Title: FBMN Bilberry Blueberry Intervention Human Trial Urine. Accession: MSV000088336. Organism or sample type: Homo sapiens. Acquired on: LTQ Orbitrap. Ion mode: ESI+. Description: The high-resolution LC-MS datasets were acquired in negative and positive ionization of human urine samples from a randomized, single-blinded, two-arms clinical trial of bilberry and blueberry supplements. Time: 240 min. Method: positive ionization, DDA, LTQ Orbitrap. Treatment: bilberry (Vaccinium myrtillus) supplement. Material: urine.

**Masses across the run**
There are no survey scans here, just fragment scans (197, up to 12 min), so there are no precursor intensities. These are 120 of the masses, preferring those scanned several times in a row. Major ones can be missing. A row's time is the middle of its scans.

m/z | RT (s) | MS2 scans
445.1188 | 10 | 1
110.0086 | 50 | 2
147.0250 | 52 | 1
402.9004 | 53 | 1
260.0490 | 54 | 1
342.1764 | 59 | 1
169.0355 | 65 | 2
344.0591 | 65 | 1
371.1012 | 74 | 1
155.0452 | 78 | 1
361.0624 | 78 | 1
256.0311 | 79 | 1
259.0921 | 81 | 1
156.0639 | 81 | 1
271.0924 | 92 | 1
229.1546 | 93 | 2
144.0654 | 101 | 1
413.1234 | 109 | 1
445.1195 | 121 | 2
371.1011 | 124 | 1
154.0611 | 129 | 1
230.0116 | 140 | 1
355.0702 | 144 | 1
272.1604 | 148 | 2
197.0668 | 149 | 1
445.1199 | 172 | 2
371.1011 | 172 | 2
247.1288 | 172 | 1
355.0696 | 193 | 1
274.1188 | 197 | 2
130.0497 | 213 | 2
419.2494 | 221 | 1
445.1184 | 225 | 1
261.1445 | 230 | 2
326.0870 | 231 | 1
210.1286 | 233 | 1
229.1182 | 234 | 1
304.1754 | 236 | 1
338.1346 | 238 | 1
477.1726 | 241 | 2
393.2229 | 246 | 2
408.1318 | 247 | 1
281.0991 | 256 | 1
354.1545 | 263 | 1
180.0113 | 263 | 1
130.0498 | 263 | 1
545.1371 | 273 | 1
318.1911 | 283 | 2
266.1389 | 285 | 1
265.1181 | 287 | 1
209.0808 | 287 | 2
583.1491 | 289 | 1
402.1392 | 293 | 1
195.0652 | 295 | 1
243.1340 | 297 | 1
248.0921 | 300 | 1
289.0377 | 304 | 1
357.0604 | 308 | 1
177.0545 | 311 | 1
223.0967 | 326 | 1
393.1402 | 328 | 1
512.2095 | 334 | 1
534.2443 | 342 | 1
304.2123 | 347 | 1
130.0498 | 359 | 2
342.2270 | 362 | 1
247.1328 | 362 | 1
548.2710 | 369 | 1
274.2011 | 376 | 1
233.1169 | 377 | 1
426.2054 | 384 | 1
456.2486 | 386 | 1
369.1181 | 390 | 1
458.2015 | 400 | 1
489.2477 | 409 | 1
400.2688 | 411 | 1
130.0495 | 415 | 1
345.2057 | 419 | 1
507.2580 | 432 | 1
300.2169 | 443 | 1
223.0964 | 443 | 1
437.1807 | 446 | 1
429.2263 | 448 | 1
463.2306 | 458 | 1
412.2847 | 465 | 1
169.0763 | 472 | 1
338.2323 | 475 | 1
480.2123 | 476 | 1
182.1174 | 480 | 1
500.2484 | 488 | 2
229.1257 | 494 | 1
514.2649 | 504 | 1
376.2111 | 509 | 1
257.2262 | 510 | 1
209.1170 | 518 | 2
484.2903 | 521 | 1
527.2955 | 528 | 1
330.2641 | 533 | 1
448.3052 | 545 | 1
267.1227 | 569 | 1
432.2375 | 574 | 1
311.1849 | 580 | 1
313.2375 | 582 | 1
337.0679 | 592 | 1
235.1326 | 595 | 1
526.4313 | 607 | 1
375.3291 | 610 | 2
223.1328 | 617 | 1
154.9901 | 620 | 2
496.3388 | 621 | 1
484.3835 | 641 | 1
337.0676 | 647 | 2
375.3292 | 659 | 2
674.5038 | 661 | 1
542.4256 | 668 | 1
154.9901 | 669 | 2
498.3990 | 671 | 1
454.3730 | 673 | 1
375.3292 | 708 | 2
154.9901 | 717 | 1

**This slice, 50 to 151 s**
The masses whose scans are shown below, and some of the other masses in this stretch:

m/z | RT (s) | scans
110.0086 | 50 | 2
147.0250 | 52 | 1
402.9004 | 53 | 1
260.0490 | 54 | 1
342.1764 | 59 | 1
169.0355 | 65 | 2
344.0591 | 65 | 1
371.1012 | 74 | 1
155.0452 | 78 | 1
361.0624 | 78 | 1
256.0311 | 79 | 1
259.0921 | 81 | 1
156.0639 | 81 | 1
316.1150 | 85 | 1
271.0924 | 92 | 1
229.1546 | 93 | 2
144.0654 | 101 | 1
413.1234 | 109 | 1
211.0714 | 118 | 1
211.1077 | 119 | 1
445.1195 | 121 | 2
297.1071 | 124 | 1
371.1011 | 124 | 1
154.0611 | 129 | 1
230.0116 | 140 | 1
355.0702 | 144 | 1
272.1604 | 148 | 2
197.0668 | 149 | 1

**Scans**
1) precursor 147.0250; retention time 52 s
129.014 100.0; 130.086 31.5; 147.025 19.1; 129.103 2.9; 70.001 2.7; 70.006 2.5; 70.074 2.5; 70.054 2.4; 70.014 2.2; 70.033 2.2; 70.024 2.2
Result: Neutral losses: H2O to 129.014. Formula: undetermined. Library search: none.

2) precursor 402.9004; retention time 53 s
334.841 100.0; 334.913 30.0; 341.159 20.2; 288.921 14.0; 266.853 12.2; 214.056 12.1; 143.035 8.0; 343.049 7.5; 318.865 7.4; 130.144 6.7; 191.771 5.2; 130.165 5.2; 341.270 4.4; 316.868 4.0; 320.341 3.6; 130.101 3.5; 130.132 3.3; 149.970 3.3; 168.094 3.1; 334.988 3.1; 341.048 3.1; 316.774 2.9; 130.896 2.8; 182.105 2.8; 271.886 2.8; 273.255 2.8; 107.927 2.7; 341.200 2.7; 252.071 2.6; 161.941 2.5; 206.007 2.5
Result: Reads as inorganic or metal-containing ion. A better scan would help confirm this. Estimated probability 0.76.

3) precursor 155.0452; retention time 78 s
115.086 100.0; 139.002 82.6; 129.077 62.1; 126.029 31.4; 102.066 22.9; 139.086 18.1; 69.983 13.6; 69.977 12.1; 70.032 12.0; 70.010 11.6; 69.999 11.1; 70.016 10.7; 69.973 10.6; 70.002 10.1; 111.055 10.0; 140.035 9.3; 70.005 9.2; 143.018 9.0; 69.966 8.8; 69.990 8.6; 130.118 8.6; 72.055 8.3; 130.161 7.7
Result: Formula: undetermined. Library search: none.

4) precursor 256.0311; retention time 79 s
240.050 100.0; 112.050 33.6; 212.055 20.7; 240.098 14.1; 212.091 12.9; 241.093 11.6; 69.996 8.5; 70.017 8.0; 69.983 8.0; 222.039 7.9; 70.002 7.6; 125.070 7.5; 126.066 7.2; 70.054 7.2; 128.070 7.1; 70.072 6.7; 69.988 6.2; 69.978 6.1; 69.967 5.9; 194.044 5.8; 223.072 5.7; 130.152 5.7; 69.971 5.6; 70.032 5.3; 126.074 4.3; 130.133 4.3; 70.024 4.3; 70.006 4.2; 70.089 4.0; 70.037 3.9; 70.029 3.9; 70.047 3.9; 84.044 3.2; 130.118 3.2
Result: Formula: undetermined. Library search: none.

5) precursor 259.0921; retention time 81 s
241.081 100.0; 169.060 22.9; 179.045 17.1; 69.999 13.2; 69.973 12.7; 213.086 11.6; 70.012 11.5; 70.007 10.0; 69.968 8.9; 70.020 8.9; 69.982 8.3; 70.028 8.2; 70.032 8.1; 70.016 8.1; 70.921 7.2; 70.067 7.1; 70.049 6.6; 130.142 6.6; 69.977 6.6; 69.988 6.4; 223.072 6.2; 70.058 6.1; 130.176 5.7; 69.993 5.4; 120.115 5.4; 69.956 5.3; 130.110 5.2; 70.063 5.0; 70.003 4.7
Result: C10H15N2O6+; most likely C10H14N2O6 as [M+H]+. No structure assigned. Estimated probability 0.83.
Fragment ions:
  m/z 69.993 C2NO2+
  m/z 70.028 C3H4NO+
  m/z 169.060 C7H9N2O3+ loss of C3H6O3
  m/z 179.045 C8H7N2O3+
  m/z 213.086 C9H13N2O4+ loss of CH2O2
  m/z 241.081 C10H13N2O5+ loss of H2O
Structure candidates for C10H14N2O6 [M+H]+, most likely first:
  O=C(O)CCC1N=C(O)C(CCC(=O)O)N=C1O, p=0.20
  1-Methylpseudouridine, Cn1cc(C2OC(CO)C(O)C2O)c(=O)[nH]c1=O, p=0.12
  none of these, p=0.68

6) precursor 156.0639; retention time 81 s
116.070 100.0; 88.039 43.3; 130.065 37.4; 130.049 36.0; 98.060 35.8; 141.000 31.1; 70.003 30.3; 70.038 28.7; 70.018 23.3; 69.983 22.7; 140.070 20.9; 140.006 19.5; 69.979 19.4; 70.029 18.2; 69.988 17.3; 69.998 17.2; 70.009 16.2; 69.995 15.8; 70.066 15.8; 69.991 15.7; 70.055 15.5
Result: Formula: undetermined. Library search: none.

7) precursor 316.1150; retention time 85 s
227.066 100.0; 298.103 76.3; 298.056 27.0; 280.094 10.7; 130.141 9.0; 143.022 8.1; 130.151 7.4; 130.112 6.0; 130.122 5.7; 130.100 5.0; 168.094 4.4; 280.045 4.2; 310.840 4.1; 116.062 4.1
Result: Neutral losses: H2O to 298.103, 2 H2O to 280.094. Formula: undetermined. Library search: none.

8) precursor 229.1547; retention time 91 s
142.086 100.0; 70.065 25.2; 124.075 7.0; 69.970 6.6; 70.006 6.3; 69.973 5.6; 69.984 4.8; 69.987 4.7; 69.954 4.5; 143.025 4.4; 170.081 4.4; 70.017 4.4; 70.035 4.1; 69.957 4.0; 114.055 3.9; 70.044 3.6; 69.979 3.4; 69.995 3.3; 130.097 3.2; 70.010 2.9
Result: C11H21N2O3+; most likely C11H20N2O3 as [M+H]+. No structure assigned. A better scan would help confirm this. Estimated probability 0.84.
Fragment ions:
  m/z 70.065 C4H8N+
  m/z 124.075 C7H10NO+
  m/z 142.086 C7H12NO2+ loss of C4H9NO
  m/z 170.081 C8H12NO3+ loss of C3H9N

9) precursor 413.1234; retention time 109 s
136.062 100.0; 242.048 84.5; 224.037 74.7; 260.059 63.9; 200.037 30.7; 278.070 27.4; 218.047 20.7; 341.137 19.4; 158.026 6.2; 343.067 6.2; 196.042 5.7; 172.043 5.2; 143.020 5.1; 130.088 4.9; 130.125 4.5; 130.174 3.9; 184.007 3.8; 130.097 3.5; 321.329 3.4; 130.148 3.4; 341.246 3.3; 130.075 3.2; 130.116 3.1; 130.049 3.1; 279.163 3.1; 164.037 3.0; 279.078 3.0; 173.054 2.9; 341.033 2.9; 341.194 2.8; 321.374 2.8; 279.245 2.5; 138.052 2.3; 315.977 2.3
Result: C15H21N6O6S+; most likely C15H20N6O6S as [M+H]+. No structure assigned. Estimated probability 0.97.
Fragment ions:
  m/z 136.062 C5H6N5+
  m/z 158.026 C6H8NO2S+
  m/z 172.043 C7H10NO2S+
  m/z 196.042 C9H10NO2S+
  m/z 200.037 C8H10NO3S+
  m/z 218.047 C8H12NO4S+
  m/z 224.037 C10H10NO3S+
  m/z 242.048 C10H12NO4S+
  m/z 341.137 C13H21N6O3S+ loss of C2O3
Structure candidates for C15H20N6O6S [M+H]+, most likely first:
  CC(=O)NC(CSCC1OC(n2cnc3c(N)ncnc32)C(O)C1O)C(=O)O (in silico), p=0.19
  none of these, p=0.81

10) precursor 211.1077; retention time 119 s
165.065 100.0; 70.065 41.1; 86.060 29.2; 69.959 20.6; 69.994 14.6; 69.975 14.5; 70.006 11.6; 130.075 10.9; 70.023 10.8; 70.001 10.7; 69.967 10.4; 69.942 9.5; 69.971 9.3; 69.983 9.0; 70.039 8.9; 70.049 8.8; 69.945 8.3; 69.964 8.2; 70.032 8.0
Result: C10H15N2O3+; most likely C10H14N2O3 as [M+H]+. No structure assigned. Estimated probability 0.73.
Fragment ions:
  m/z 70.065 C4H8N+
  m/z 86.060 C4H8NO+
  m/z 165.065 C8H9N2O2+ loss of C2H6O

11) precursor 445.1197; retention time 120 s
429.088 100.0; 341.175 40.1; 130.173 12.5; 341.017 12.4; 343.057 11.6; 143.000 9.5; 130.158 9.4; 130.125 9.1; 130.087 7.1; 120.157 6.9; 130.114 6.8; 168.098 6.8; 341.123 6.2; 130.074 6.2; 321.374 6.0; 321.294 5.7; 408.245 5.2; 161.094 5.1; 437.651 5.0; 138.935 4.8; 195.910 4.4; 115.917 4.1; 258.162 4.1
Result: Reads as siloxane background ion. A better scan would help confirm this. Estimated probability 0.93.

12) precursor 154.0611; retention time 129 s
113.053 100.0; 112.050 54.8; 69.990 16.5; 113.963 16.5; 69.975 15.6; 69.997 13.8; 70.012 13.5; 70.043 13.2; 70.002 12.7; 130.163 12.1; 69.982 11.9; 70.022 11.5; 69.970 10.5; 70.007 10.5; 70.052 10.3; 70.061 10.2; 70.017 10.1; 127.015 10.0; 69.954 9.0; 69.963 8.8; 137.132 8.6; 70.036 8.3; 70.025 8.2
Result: Ion formula probably C6H8N3O2+. Much of the strong signal is not assigned to this ion.

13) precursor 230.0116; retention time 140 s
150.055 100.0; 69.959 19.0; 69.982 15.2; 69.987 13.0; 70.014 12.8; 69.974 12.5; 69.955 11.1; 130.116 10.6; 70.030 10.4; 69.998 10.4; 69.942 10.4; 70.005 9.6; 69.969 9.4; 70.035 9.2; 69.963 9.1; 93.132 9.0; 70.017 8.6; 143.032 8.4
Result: Ion formula probably C8H8NO5S+. Estimated probability 0.54.
Fragment ions:
  m/z 69.974 C2NS+
  m/z 150.055 C8H8NO2+ loss of SO3

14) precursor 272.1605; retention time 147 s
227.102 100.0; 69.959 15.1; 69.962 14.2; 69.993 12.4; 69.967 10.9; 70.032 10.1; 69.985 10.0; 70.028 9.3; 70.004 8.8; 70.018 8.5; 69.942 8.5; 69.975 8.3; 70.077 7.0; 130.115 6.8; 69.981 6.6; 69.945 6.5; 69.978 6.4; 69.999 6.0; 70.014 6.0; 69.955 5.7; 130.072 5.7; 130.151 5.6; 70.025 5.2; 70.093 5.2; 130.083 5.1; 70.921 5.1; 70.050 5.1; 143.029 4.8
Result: Neutral losses: C2H7N to 227.102. Formula: undetermined. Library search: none.

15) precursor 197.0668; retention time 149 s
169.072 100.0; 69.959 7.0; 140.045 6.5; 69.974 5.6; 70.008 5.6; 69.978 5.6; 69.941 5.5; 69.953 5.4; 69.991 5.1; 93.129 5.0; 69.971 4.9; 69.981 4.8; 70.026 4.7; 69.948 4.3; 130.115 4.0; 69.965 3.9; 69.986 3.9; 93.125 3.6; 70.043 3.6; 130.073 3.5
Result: C7H9N4O3+; most likely C7H8N4O3 as [M+H]+. No structure assigned. Estimated probability 0.87.
Fragment ions:
  m/z 69.991 C2NO2+
  m/z 140.045 C5H6N3O2+ loss of C2H3NO
  m/z 169.072 C6H9N4O2+ loss of CO
Structure candidates for C7H8N4O3 [M+H]+, most likely first:
  1,3-dimethyluric acid, Cn1c(=O)c2[nH]c(=O)[nH]c2n(C)c1=O, p=0.44
  1,7-dimethyluric acid, Cn1c(=O)[nH]c2[nH]c(=O)n(C)c2c1=O, p=0.07
  6,8-dihydroxy-3,7-dimethylpurin-2-one, Cn1c(=O)[nH]c(=O)c2c1[nH]c(=O)n2C, p=0.07
  none of these, p=0.42

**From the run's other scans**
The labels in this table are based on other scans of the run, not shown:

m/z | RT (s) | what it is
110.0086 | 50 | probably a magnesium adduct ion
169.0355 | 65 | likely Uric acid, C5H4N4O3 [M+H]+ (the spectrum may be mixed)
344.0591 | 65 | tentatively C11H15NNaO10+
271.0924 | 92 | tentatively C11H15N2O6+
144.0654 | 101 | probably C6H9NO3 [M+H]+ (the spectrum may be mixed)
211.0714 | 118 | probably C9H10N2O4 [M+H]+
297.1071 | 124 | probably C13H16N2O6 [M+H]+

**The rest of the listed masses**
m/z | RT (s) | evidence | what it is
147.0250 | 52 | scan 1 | not assigned
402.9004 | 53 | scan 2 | probably an inorganic or metal-containing ion
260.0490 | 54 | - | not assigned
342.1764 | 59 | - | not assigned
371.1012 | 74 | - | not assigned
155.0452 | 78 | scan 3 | not assigned
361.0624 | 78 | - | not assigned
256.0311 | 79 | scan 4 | not assigned
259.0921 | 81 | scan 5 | probably C10H14N2O6 [M+H]+
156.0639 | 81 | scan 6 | not assigned
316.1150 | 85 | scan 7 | not assigned
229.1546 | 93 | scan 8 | probably C11H20N2O3 [M+H]+
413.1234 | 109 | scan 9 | probably C15H20N6O6S [M+H]+
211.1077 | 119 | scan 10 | probably C10H14N2O3 [M+H]+
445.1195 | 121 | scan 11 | probably a siloxane background ion
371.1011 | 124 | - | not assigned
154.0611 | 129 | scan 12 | tentatively C6H8N3O2+ (the spectrum may be mixed)
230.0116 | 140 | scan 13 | tentatively C8H8NO5S+
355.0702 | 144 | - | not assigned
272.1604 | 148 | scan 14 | not assigned
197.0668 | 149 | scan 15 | probably C7H8N4O3 [M+H]+